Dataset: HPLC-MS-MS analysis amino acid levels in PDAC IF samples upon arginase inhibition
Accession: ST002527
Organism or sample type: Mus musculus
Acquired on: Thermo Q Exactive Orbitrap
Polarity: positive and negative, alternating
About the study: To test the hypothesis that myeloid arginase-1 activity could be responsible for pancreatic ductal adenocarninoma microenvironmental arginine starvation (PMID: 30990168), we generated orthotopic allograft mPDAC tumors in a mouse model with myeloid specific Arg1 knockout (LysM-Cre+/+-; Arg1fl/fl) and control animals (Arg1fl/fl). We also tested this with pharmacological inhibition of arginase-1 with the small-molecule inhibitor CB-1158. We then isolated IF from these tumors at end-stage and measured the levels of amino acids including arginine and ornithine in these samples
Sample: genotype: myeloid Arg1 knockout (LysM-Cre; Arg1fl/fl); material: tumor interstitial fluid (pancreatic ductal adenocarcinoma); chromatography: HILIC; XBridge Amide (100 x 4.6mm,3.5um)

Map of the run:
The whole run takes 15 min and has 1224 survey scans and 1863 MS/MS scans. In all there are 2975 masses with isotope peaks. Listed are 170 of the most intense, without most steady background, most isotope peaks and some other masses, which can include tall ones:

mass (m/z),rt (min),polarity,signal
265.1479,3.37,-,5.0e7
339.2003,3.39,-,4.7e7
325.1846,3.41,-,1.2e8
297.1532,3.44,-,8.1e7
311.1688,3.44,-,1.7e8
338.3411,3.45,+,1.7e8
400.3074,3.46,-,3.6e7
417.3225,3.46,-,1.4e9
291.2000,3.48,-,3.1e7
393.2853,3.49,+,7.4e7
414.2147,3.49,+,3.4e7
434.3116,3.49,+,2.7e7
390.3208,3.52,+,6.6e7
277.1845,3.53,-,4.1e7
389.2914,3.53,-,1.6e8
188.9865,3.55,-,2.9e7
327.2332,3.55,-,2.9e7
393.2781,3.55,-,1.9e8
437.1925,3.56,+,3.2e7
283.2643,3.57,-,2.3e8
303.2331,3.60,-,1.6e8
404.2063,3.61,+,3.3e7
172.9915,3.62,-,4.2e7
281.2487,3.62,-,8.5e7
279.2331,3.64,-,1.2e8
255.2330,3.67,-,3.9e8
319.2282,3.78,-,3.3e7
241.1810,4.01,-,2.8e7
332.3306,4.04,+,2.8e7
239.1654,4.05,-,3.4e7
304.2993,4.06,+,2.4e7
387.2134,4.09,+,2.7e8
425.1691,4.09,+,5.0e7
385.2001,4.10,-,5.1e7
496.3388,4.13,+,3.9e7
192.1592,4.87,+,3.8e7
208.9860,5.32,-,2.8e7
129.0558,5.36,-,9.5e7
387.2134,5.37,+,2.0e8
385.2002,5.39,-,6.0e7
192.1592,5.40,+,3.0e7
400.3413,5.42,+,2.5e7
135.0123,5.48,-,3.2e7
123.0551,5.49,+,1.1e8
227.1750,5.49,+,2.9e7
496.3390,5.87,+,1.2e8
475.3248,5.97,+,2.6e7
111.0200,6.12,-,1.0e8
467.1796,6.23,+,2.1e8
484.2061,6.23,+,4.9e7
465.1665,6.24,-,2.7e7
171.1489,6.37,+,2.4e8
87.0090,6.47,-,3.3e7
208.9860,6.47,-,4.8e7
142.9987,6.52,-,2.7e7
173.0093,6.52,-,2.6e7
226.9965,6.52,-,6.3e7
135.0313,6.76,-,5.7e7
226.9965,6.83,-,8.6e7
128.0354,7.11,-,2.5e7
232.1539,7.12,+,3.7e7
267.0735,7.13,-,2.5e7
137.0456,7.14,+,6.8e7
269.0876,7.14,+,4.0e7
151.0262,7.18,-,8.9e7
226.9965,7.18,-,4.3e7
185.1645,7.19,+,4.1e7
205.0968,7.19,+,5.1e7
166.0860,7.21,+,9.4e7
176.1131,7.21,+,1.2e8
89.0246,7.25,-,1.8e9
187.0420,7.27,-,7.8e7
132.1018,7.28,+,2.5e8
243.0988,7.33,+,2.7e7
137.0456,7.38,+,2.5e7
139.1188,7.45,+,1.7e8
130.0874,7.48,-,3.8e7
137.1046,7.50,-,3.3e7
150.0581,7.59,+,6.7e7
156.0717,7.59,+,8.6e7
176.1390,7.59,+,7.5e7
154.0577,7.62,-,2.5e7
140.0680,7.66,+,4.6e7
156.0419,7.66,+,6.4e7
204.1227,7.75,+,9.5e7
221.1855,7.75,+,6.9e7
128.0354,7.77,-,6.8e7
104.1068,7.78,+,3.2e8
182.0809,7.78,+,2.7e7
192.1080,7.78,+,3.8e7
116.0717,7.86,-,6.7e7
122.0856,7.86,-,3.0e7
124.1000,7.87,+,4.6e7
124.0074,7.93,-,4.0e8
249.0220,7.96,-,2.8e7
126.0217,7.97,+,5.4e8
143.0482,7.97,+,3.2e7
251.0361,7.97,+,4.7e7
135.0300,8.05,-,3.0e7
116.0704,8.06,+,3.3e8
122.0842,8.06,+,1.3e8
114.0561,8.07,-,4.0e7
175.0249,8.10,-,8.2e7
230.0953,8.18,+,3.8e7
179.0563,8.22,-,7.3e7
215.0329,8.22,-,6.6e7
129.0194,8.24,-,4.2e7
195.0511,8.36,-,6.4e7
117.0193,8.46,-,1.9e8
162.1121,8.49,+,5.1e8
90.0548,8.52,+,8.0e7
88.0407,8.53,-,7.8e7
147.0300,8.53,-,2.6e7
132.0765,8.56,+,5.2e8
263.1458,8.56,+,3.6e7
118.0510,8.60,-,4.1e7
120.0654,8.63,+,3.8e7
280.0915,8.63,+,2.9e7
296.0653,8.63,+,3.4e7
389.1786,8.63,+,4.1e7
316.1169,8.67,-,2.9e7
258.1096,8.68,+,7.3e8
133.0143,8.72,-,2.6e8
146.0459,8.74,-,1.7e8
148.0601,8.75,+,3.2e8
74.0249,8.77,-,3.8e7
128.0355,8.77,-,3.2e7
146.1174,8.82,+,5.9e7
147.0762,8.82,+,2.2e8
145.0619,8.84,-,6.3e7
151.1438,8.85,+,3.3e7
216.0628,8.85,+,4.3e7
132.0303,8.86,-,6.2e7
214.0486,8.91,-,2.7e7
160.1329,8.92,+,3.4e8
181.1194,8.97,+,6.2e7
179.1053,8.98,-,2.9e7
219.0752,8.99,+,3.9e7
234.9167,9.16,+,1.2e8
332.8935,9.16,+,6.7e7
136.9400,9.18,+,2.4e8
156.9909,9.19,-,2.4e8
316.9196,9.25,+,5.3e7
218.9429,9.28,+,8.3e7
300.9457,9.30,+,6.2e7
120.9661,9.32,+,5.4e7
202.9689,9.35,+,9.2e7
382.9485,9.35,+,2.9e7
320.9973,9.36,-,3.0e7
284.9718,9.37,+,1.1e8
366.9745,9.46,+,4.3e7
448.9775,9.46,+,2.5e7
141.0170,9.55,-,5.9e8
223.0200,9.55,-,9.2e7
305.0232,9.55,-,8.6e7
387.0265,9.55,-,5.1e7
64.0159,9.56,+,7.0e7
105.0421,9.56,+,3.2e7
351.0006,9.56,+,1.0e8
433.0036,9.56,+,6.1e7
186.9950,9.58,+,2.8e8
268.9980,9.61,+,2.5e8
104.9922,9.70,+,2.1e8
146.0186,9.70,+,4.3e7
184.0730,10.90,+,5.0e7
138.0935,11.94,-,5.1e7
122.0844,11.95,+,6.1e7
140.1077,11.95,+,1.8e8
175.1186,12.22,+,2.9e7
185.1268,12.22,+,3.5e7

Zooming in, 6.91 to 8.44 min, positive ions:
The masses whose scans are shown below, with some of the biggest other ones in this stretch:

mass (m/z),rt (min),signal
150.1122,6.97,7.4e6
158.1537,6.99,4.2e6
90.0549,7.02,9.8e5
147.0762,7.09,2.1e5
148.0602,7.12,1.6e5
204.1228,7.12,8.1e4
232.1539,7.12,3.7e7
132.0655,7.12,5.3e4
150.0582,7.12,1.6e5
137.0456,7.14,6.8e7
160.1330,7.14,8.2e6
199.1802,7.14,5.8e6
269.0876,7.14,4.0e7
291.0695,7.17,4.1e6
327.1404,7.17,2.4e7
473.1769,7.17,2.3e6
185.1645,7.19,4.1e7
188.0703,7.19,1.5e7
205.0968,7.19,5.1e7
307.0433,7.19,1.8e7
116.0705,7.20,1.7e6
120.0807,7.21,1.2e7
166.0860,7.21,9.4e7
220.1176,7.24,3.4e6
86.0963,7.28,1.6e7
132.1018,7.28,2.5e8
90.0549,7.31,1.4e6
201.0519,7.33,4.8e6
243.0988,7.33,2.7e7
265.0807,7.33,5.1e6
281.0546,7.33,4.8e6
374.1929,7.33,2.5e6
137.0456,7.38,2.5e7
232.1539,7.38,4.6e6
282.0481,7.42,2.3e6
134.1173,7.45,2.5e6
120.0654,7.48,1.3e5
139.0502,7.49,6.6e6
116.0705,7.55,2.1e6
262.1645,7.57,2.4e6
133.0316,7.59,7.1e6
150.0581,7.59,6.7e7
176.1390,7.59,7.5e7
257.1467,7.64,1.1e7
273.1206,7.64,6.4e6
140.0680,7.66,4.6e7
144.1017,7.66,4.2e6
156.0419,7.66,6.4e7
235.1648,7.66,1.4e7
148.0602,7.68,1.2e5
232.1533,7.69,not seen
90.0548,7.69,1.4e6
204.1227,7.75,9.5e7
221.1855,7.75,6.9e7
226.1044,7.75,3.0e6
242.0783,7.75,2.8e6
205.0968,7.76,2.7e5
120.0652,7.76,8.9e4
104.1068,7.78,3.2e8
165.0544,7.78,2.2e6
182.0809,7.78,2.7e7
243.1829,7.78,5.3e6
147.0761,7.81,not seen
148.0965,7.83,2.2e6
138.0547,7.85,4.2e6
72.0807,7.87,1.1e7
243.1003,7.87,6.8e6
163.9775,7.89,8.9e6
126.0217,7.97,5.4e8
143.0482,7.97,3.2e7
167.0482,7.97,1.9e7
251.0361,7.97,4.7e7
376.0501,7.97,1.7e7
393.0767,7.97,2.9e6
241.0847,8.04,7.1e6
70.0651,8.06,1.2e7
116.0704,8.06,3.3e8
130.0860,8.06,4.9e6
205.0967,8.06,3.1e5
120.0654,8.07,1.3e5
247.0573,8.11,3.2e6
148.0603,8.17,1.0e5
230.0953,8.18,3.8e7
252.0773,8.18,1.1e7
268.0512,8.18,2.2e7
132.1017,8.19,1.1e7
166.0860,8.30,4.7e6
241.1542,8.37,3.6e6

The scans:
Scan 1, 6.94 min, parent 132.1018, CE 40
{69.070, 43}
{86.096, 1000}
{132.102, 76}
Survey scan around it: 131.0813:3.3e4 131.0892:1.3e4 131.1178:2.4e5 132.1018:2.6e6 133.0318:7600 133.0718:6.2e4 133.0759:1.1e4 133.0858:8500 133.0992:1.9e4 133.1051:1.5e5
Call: Tentatively Isoleucine, CCC(C)C(N)C(=O)O or a related isomer (C6H13NO2, [M+H]+). (p = 0.53). Likely class: Carboxylic acids and derivatives.
Peak assignments: 69.070 = C5H9+ loss of CH5NO2; 86.096 = C5H12N+ loss of CH2O2; 132.102 = C6H14NO2+ precursor
Possible structures for C6H13NO2 [M+H]+ (probability): 32% Isoleucine, CCC(C)C(N)C(=O)O; 9% Leucine, CC(C)CC(N)C(=O)O; 3% Norleucine, CCCCC(N)C(=O)O; 56% other

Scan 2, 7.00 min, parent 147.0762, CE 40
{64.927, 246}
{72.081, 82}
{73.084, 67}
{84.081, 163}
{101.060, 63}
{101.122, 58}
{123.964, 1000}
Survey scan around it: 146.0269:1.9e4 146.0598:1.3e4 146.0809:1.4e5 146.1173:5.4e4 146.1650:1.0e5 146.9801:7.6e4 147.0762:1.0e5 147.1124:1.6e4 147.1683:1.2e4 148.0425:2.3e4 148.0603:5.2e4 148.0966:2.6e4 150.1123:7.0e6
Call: Composition C5H11N2O3+; not identified further. Some main peaks are unassigned, so the spectrum may be mixed. The spectrum may be mixed.

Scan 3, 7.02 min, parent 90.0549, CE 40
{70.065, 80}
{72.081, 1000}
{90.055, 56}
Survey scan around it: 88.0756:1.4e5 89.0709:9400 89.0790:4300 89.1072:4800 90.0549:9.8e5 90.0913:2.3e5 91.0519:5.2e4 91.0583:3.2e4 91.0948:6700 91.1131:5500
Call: Composition C3H8NO2+; not identified further. Some main peaks are unassigned, so the spectrum may be mixed.

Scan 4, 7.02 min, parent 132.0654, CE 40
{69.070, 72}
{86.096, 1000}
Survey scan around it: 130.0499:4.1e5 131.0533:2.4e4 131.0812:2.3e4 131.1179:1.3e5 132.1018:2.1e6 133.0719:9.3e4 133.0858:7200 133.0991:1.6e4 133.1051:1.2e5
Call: Best ion formula, uncertain: C5H10NO3+. Some main peaks are unassigned, so the spectrum may be mixed. The spectrum may be mixed.

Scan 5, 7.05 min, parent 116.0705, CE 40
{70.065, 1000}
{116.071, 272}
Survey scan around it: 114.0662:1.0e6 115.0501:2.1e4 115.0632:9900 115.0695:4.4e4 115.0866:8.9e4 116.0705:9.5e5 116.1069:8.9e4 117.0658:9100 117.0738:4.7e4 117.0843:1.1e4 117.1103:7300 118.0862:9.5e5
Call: Tentatively Proline, O=C(O)C1CCCN1 (C5H9NO2, [M+H]+). (p = 0.59). Likely class: Carboxylic acids and derivatives.
Peak assignments: 70.065 = C4H8N+ loss of CH2O2; 116.071 = C5H10NO2+ precursor
Possible structures for C5H9NO2 [M+H]+ (probability): 59% Proline, O=C(O)C1CCCN1; 41% other

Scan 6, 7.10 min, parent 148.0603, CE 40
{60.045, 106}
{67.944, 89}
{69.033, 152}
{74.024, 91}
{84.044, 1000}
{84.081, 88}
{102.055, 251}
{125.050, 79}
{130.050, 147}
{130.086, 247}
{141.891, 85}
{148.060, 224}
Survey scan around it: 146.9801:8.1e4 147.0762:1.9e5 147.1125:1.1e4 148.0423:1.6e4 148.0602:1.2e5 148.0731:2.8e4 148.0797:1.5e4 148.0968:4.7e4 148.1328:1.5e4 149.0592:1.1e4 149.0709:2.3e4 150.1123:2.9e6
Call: Likely glutamic acid, NC(CCC(=O)O)C(=O)O or a close isomer (C5H9NO4, [M+H]+). (p = 0.75). Likely class: Carboxylic acids and derivatives.
Peak assignments: 60.045 = C2H6NO+ loss of C3H4O3; 69.033 = C4H5O+ loss of CH5NO3; 74.024 = C2H4NO2+ loss of C3H6O2; 84.044 = C4H6NO+ loss of CH2O2 + H2O; 102.055 = C4H8NO2+ loss of CH2O2; 130.050 = C5H8NO3+ loss of H2O; 148.060 = C5H10NO4+ precursor
Possible structures for C5H9NO4 [M+H]+ (probability): 43% glutamic acid, NC(CCC(=O)O)C(=O)O; 57% other

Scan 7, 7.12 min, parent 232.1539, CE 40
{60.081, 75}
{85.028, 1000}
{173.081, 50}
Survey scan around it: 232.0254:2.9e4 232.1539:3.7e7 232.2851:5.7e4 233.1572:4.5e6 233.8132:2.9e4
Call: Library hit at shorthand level: CAR 4:0 | C11H22NO4 | [M]+. Compound class: acylcarnitine.
Peak assignments: 60.081 = C3H10N+; 85.028 = C4H5O2+; 173.081 = C8H13O4+ loss of C3H9N

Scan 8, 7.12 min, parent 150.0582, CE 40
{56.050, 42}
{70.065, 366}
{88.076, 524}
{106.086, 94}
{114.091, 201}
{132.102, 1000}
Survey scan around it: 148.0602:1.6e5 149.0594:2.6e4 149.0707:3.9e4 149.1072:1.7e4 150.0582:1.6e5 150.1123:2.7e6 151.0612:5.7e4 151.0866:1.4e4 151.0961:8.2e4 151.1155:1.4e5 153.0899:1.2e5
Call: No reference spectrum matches. No formula scored well. Small ions: 88.076 C4H10NO+, 70.065 C4H8N+. The spectrum may be mixed.

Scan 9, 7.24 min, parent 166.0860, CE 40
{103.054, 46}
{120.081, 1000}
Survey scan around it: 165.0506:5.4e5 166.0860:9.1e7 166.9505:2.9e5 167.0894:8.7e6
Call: Neutral formula C9H11NO2 ([M+H]+); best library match Phenylalanine, SMILES NC(Cc1ccccc1)C(=O)O. Compound class: Organic acids and derivatives / Carboxylic acids and derivatives.
Peak assignments: 103.054 = C8H7+ loss of CH5NO2; 120.081 = C8H10N+ loss of CH2O2

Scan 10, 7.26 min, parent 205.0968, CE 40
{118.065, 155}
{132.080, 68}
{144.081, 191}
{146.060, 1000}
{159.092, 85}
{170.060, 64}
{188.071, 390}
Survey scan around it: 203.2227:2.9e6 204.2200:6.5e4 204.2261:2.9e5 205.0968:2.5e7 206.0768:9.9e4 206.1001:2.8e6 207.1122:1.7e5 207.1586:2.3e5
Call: Putatively Tryptophan (C11H12N2O2, [M+H]+): NC(Cc1c[nH]c2ccccc12)C(=O)O. Compound class: Organoheterocyclic compounds > Indoles and derivatives.
Peak assignments: 118.065 = C8H8N+ (piece *c1c[nH]c2ccccc12); 132.080 = C9H10N+ (piece *Cc1c[nH]c2ccccc12); 144.081 = C10H10N+ loss of CH3NO2; 146.060 = C9H8NO+ loss of C2H5NO; 159.092 = C10H11N2+ tryptophan immonium; 170.060 = C11H8NO+ loss of H2O + NH3; 188.071 = C11H10NO2+ loss of NH3

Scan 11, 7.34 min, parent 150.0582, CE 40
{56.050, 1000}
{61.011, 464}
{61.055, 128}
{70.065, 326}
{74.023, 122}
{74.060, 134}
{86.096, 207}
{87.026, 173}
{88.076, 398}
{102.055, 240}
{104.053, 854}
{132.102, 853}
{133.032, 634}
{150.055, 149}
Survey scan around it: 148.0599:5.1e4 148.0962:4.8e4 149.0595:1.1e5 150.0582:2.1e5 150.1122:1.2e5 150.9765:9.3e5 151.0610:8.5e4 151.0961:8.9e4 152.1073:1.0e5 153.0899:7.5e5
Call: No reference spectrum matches. No formula scored well. Precursor loses NH3 to 133.032, CH2O2 to 104.053, CH4S to 102.055. Small ions: 102.055 C4H8NO2+, 88.076 C4H10NO+, 86.096 C5H12N+, 74.060 C3H8NO+, 74.023 C2H4NO2+, 70.065 C4H8N+, 56.050 C3H6N+.

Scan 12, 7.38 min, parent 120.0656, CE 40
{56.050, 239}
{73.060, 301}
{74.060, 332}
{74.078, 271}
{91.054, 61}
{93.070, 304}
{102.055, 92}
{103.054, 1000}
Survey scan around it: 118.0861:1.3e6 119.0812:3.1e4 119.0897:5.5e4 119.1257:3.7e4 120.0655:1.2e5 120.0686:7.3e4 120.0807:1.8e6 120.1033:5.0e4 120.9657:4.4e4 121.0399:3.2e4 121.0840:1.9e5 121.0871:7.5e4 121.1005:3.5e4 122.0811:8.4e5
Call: Composition C4H10NO3+; not identified further. The spectrum may be mixed.

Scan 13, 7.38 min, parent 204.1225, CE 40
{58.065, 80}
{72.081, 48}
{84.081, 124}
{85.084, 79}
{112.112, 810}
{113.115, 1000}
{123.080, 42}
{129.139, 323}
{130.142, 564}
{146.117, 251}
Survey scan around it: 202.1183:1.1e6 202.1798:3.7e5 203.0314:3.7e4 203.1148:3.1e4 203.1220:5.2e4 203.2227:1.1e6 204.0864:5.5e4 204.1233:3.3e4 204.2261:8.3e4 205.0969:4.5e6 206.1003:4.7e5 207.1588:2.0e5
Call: Composition C9H18NO4+; not identified further. This scan alone may not settle the call. Some main peaks are unassigned, so the spectrum may be mixed. The spectrum may be mixed.

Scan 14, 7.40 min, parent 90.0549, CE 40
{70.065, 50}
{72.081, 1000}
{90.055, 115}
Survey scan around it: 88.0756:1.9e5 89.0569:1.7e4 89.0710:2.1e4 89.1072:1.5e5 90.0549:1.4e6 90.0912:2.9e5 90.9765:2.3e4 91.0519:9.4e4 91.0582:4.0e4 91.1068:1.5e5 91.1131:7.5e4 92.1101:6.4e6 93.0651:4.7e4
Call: Composition C3H8NO2+; not identified further. Some main peaks are unassigned, so the spectrum may be mixed.

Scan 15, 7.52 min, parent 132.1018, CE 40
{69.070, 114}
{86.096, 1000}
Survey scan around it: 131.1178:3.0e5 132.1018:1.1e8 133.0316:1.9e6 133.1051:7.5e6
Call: Tentatively Isoleucine, CCC(C)C(N)C(=O)O or a related isomer (C6H13NO2, [M+H]+). (p = 0.53). Likely class: Carboxylic acids and derivatives.
Peak assignments: 69.070 = C5H9+ loss of CH5NO2; 86.096 = C5H12N+ loss of CH2O2
Possible structures for C6H13NO2 [M+H]+ (probability): 32% Isoleucine, CCC(C)C(N)C(=O)O; 9% Leucine, CC(C)CC(N)C(=O)O; 3% Norleucine, CCCCC(N)C(=O)O; 56% other

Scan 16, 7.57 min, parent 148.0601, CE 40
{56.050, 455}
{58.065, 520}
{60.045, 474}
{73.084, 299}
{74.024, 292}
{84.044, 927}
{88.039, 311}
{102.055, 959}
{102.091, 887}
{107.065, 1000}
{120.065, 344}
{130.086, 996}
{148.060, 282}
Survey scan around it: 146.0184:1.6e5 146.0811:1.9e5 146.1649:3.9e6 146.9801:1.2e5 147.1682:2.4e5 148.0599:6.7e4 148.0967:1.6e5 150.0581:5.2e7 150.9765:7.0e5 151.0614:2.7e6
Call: Composition C5H10NO4+; not identified further. (p = 0.94) The spectrum may be mixed.
Peak assignments: 56.050 = C3H6N+ loss of C2H4O4; 58.065 = C3H8N+ loss of C2H2O4; 60.045 = C2H6NO+ loss of C3H4O3; 74.024 = C2H4NO2+ loss of C3H6O2; 84.044 = C4H6NO+ loss of CH2O2 + H2O; 88.039 = C3H6NO2+ loss of C2H4O2; 102.055 = C4H8NO2+ loss of CH2O2; 120.065 = C4H10NO3+ loss of CO; 148.060 = C5H10NO4+ precursor
Possible structures for C5H9NO4 [M+H]+ (probability): 10% 3-amino-2-hydroxy-4-oxopentanoic acid, CC(=O)C(N)C(O)C(=O)O; 9% threo-beta-Methylaspartic acid, CC(C(=O)O)C(N)C(=O)O; 8% 4-Hydroxyglutamate semialdehyde, NC(CC(O)C=O)C(=O)O; 6% glutamic acid, NC(CCC(=O)O)C(=O)O; 67% other

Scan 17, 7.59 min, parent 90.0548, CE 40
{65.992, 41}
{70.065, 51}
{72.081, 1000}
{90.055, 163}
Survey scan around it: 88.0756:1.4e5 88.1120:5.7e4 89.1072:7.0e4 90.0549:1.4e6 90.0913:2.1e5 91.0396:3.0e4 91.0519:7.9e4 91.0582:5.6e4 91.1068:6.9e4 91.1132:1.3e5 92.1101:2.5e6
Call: Composition C3H8NO2+; not identified further. Some main peaks are unassigned, so the spectrum may be mixed.

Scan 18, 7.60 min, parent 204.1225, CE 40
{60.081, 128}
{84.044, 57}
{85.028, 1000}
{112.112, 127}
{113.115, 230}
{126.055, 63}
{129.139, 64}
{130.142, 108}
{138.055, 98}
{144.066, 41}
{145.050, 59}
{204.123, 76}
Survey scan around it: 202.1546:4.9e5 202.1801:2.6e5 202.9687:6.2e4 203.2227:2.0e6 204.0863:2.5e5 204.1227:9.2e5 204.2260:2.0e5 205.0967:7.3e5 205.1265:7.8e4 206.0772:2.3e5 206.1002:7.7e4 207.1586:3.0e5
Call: Tentatively Acetylcarnitine, CC(=O)OC(CC(=O)O)C[N+](C)(C)C or a related isomer (C9H18NO4, [M]+). (p = 0.68).
Peak assignments: 60.081 = C3H10N+; 84.044 = C4H6NO+; 85.028 = C4H5O2+; 112.112 = C7H14N+ loss of C2H4O4; 126.055 = C6H8NO2+; 138.055 = C7H8NO2+; 144.066 = C6H10NO3+ loss of C3H8O; 145.050 = C6H9O4+ loss of C3H9N; 204.123 = C9H18NO4+ precursor

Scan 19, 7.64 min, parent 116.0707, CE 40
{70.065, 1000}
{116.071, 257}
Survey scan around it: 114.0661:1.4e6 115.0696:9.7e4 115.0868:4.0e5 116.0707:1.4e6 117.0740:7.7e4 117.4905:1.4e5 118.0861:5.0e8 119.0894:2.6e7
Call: Likely formula C5H9NO2 ([M+H]+, ion C5H10NO2+). (p = 0.71). Likely class: Carboxylic acids and derivatives. This scan alone may not settle the call.
Peak assignments: 70.065 = C4H8N+ loss of CH2O2; 116.071 = C5H10NO2+ precursor
Possible structures for C5H9NO2 [M+H]+ (probability): 31% Proline, O=C(O)C1CCCN1; 69% other

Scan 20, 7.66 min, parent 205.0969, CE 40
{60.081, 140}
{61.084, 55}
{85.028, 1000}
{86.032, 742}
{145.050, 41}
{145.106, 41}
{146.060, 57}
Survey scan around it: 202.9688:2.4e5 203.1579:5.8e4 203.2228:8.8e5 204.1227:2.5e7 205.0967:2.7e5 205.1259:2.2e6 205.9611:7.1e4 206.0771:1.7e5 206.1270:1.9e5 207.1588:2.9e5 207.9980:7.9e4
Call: Likely Tryptophan, NC(Cc1c[nH]c2ccccc12)C(=O)O (C11H12N2O2, [M+H]+). This scan alone may not settle the call. (p = 0.82) The spectrum may be mixed.
Peak assignments: 85.028 = C4H5O2+; 146.060 = C9H8NO+ loss of C2H5NO
Possible structures for C11H12N2O2 [M+H]+ (probability): 82% Tryptophan, NC(Cc1c[nH]c2ccccc12)C(=O)O; 18% other

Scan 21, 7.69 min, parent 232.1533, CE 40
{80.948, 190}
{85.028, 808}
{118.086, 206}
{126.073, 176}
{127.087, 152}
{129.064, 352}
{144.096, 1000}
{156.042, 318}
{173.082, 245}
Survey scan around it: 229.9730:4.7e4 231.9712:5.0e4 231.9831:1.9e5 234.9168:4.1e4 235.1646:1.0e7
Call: Composition C11H22NO4+; not identified further. Some main peaks are unassigned, so the spectrum may be mixed.

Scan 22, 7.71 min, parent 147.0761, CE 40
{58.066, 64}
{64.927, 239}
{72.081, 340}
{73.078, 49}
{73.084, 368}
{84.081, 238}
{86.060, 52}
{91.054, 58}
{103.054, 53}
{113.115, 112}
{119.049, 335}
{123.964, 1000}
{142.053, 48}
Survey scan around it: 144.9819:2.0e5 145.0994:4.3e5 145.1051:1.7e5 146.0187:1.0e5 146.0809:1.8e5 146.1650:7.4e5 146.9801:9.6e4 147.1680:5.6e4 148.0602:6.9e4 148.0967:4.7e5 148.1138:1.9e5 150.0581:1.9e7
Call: Composition C5H11N2O3+; not identified further. Some main peaks are unassigned, so the spectrum may be mixed.

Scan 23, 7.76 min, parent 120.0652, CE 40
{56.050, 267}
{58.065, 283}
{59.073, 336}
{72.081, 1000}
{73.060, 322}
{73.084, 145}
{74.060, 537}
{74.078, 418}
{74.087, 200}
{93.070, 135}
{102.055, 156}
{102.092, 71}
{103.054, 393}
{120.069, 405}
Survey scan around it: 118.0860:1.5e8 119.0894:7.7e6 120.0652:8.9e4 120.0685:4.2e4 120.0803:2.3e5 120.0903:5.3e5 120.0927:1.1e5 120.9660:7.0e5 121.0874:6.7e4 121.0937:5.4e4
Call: Likely formula C4H9NO3 ([M+H]+, ion C4H10NO3+). The spectrum may be mixed.

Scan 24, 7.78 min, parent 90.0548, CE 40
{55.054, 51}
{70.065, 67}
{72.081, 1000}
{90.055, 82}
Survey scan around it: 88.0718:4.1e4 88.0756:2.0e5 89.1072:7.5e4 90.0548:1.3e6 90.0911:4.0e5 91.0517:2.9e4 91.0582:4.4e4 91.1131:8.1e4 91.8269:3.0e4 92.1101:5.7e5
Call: Composition C3H8NO2+; not identified further. Some main peaks are unassigned, so the spectrum may be mixed.

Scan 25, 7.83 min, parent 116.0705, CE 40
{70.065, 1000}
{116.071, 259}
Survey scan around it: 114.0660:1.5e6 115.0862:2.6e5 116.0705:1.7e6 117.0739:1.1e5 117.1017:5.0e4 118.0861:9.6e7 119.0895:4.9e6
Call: Likely formula C5H9NO2 ([M+H]+, ion C5H10NO2+). (p = 0.73). Likely class: Carboxylic acids and derivatives. This scan alone may not settle the call.
Peak assignments: 70.065 = C4H8N+ loss of CH2O2; 116.071 = C5H10NO2+ precursor
Possible structures for C5H9NO2 [M+H]+ (probability): 32% Proline, O=C(O)C1CCCN1; 3% Allylglycine, C=CCC(N)C(=O)O; 65% other

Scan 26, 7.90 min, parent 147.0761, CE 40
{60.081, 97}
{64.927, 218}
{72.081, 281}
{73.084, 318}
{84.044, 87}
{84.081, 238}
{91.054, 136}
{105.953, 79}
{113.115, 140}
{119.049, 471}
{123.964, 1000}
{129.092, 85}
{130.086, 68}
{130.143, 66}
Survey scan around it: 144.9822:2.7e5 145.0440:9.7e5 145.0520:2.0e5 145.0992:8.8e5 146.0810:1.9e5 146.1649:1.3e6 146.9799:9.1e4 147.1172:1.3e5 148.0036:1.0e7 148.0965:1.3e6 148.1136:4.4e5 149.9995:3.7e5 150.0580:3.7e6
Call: Composition C5H11N2O3+; not identified further. Some main peaks are unassigned, so the spectrum may be mixed.

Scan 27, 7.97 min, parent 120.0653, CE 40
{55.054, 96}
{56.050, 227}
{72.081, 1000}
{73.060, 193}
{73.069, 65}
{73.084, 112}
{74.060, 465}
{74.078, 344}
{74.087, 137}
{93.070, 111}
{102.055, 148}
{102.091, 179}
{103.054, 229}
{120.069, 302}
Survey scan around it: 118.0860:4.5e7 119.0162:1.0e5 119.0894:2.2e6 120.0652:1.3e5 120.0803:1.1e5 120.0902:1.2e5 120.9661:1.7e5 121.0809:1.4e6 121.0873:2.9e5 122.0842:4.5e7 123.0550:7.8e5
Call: Likely formula C4H9NO3 ([M+H]+, ion C4H10NO3+). The spectrum may be mixed.

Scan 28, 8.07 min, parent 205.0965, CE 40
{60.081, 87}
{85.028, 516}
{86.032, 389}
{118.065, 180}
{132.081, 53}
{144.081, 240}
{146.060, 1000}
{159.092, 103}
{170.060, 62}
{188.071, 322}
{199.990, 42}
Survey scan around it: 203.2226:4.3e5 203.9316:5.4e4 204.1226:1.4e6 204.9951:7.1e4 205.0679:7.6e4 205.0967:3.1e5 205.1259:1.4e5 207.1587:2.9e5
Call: Likely Tryptophan, NC(Cc1c[nH]c2ccccc12)C(=O)O (C11H12N2O2, [M+H]+). (p = 0.87).
Peak assignments: 85.028 = C4H5O2+; 118.065 = C8H8N+ (piece *c1c[nH]c2ccccc12); 132.081 = C9H10N+ (piece *Cc1c[nH]c2ccccc12); 144.081 = C10H10N+ loss of CH3NO2; 146.060 = C9H8NO+ loss of C2H5NO; 159.092 = C10H11N2+ tryptophan immonium; 170.060 = C11H8NO+ loss of H2O + NH3; 188.071 = C11H10NO2+ loss of NH3
Possible structures for C11H12N2O2 [M+H]+ (probability): 87% Tryptophan, NC(Cc1c[nH]c2ccccc12)C(=O)O; 13% other

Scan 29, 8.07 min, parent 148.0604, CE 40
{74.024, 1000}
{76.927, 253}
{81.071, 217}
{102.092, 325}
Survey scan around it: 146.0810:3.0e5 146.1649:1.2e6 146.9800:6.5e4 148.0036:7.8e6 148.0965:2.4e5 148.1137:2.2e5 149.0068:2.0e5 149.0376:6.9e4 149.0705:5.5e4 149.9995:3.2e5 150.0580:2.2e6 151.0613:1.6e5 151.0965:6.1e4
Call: Likely formula C5H9NO4 ([M+H]+, ion C5H10NO4+). (p = 0.74) The spectrum may be mixed.
Peak assignments: 74.024 = C2H4NO2+ loss of C3H6O2
Possible structures for C5H9NO4 [M+H]+ (probability): 27% threo-beta-Methylaspartic acid, CC(C(=O)O)C(N)C(=O)O; 3% 5-Hydroxy-4-oxo-norvaline, NC(CC(=O)CO)C(=O)O; 70% other

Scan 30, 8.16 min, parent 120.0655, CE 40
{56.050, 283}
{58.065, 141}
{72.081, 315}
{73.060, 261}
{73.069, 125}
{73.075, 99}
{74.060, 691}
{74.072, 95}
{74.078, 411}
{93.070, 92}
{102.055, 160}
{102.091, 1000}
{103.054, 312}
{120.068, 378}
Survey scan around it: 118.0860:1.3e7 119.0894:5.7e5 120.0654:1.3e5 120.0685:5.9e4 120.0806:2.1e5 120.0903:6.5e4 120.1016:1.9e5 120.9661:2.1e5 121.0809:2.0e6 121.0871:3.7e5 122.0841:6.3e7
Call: Composition C4H10NO3+; not identified further. The spectrum may be mixed.

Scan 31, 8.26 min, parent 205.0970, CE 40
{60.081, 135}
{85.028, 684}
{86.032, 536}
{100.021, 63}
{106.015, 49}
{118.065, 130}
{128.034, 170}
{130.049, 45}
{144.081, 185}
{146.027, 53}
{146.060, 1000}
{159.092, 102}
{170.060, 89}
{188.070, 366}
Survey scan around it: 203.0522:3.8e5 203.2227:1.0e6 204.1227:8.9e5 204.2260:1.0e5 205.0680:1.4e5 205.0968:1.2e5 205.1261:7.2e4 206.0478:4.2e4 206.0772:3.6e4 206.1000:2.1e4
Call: Likely Tryptophan, NC(Cc1c[nH]c2ccccc12)C(=O)O (C11H12N2O2, [M+H]+). (p = 0.87) The spectrum may be mixed.
Peak assignments: 85.028 = C4H5O2+; 118.065 = C8H8N+ (piece *c1c[nH]c2ccccc12); 144.081 = C10H10N+ loss of CH3NO2; 146.060 = C9H8NO+ loss of C2H5NO; 159.092 = C10H11N2+ tryptophan immonium; 170.060 = C11H8NO+ loss of H2O + NH3; 188.070 = C11H10NO2+ loss of NH3
Possible structures for C11H12N2O2 [M+H]+ (probability): 87% Tryptophan, NC(Cc1c[nH]c2ccccc12)C(=O)O; 13% other

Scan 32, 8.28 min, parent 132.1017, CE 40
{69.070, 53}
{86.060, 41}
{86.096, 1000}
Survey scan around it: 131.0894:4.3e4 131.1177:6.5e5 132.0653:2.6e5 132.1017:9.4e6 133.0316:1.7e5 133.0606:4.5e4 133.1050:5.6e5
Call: Tentatively Isoleucine, CCC(C)C(N)C(=O)O or a related isomer (C6H13NO2, [M+H]+). (p = 0.53). Likely class: Carboxylic acids and derivatives.
Peak assignments: 69.070 = C5H9+ loss of CH5NO2; 86.060 = C4H8NO+ loss of C2H6O; 86.096 = C5H12N+ loss of CH2O2
Possible structures for C6H13NO2 [M+H]+ (probability): 32% Isoleucine, CCC(C)C(N)C(=O)O; 9% Leucine, CC(C)CC(N)C(=O)O; 3% Norleucine, CCCCC(N)C(=O)O; 56% other

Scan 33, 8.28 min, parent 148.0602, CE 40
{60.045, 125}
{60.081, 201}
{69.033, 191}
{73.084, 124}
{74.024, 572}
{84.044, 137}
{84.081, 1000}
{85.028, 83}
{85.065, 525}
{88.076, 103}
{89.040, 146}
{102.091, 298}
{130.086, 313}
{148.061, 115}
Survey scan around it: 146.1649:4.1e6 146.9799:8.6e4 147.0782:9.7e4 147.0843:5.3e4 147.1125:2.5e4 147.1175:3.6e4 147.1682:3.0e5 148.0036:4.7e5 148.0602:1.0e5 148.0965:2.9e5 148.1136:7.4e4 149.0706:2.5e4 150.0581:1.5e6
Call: Likely formula C5H9NO4 ([M+H]+, ion C5H10NO4+). The spectrum may be mixed.

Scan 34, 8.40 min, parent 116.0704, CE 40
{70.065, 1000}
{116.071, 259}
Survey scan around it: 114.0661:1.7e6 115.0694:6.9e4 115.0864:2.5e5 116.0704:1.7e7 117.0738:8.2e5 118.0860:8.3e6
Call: Composition C5H10NO2+; not identified further. This scan alone may not settle the call. (p = 0.98).
Peak assignments: 70.065 = C4H8N+ loss of CH2O2; 116.071 = C5H10NO2+ precursor

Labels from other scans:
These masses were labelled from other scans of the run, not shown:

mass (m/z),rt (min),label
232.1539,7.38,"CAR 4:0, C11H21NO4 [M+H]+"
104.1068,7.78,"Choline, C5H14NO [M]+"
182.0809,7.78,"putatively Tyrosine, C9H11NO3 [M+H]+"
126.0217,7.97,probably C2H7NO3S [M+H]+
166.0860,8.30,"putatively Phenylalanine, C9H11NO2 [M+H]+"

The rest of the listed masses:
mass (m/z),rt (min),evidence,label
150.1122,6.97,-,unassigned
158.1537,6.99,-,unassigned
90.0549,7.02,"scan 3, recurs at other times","probably C3H8NO2+ (the spectrum may be mixed) (perhaps background, or a peak's tail)"
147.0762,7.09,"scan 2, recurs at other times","probably C5H11N2O3+ (the spectrum may be mixed) (perhaps background, or a peak's tail)"
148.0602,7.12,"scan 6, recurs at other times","likely glutamic acid or an isomer, C5H9NO4 [M+H]+ (perhaps background, or a peak's tail)"
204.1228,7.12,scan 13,probably C9H18NO4+ (the spectrum may be mixed)
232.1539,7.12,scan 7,"putatively CAR 4:0, C11H22NO4 [M]+"
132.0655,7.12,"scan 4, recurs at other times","tentatively C5H10NO3+ (the spectrum may be mixed) (perhaps background, or a peak's tail)"
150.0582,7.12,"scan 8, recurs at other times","unassigned (perhaps background, or a peak's tail)"
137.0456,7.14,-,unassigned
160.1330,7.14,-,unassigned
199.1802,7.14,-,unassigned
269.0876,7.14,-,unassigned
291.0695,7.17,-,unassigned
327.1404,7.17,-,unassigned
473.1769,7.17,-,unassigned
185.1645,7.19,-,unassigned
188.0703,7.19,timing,probably [M+H-NH3]+ of the molecule that gives 205.0968 (putatively Tryptophan)
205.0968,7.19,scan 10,"putatively Tryptophan, C11H12N2O2 [M+H]+"
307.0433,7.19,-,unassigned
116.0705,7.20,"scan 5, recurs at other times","tentatively Proline, C5H9NO2 [M+H]+ (perhaps background, or a peak's tail)"
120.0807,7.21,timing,probably an in-source fragment of the molecule that gives 166.0860 (putatively Phenylalanine)
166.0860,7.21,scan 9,"putatively Phenylalanine, C9H11NO2 [M+H]+"
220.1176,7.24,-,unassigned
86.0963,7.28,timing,probably an in-source fragment of the molecule that gives 132.1018 (tentatively Isoleucine or an isomer)
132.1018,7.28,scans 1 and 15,"tentatively Isoleucine or an isomer, C6H13NO2 [M+H]+"
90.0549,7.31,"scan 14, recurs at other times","probably C3H8NO2+ (the spectrum may be mixed) (perhaps background, or a peak's tail)"
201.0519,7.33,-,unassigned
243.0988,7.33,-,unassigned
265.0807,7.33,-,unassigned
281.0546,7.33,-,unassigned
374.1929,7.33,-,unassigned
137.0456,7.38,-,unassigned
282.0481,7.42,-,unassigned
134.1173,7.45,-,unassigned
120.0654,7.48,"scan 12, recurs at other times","probably C4H10NO3+ (the spectrum may be mixed) (perhaps background, or a peak's tail)"
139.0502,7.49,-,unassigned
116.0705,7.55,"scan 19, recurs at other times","probably C5H9NO2 [M+H]+ (perhaps background, or a peak's tail)"
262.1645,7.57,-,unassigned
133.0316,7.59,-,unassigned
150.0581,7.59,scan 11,unassigned
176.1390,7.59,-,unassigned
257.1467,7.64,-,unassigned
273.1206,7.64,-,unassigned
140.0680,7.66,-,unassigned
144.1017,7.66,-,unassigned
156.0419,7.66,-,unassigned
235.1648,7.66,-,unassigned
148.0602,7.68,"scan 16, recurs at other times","C5H10NO4+ (the spectrum may be mixed) (perhaps background, or a peak's tail)"
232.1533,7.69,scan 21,"probably C11H22NO4+ (the spectrum may be mixed) (not in the survey scan, so doubtful)"
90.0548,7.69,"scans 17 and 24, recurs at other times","probably C3H8NO2+ (the spectrum may be mixed) (perhaps background, or a peak's tail)"
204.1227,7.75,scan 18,"tentatively Acetylcarnitine or an isomer, C9H18NO4 [M]+"
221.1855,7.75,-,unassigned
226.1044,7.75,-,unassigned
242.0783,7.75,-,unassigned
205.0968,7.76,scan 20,"likely Tryptophan, C11H12N2O2 [M+H]+ (the spectrum may be mixed)"
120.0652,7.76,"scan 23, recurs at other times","probably C4H9NO3 [M+H]+ (the spectrum may be mixed) (perhaps background, or a peak's tail)"
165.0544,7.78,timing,probably [M+H-NH3]+ of the molecule that gives 182.0809 (putatively Tyrosine)
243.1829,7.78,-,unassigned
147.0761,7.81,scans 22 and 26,"probably C5H11N2O3+ (the spectrum may be mixed) (not in the survey scan, so doubtful)"
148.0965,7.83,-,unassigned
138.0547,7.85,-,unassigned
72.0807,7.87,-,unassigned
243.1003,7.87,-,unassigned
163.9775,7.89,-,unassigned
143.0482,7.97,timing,probably [M+NH4]+ of the molecule that gives 126.0217 (C2H7NO3S)
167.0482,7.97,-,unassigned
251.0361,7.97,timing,probably [2M+H]+ of the molecule that gives 126.0217 (C2H7NO3S)
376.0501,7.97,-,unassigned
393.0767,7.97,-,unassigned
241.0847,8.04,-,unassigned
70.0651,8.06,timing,probably an in-source fragment of the molecule that gives 116.0704 (C5H9NO2)
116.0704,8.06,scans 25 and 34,probably C5H9NO2 [M+H]+
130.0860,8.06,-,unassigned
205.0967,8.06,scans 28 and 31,"likely Tryptophan, C11H12N2O2 [M+H]+"
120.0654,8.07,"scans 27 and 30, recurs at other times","probably C4H9NO3 [M+H]+ (the spectrum may be mixed) (perhaps background, or a peak's tail)"
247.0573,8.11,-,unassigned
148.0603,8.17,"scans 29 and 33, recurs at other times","probably C5H9NO4 [M+H]+ (the spectrum may be mixed) (perhaps background, or a peak's tail)"
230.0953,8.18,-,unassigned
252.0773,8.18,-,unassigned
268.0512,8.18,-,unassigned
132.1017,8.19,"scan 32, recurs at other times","tentatively Isoleucine or an isomer, C6H13NO2 [M+H]+ (perhaps background, or a peak's tail)"
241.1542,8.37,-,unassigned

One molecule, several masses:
- At 7.19 min, 2 masses probably come from one molecule, putatively Tryptophan (C11H12N2O2): 205.0968 [M+H]+ and 188.0703 [M+H-NH3]+.
- At 7.21 min, 2 masses probably come from one molecule, putatively Phenylalanine (C9H11NO2): 166.0860 [M+H]+ and 120.0807 fragment.
- At 7.28 min, 2 masses probably come from one molecule, tentatively Isoleucine or an isomer (C6H13NO2): 132.1018 [M+H]+ and 86.0963 fragment.
- At 7.78 min, 2 masses probably come from one molecule, putatively Tyrosine (C9H11NO3): 182.0809 [M+H]+ and 165.0544 [M+H-NH3]+.
- At 7.97 min, 3 masses probably come from one molecule, C2H7NO3S: 126.0217 [M+H]+, 143.0482 [M+NH4]+ and 251.0361 [2M+H]+.
- At 8.06 min, 2 masses probably come from one molecule, C5H9NO2: 116.0704 [M+H]+ and 70.0651 fragment.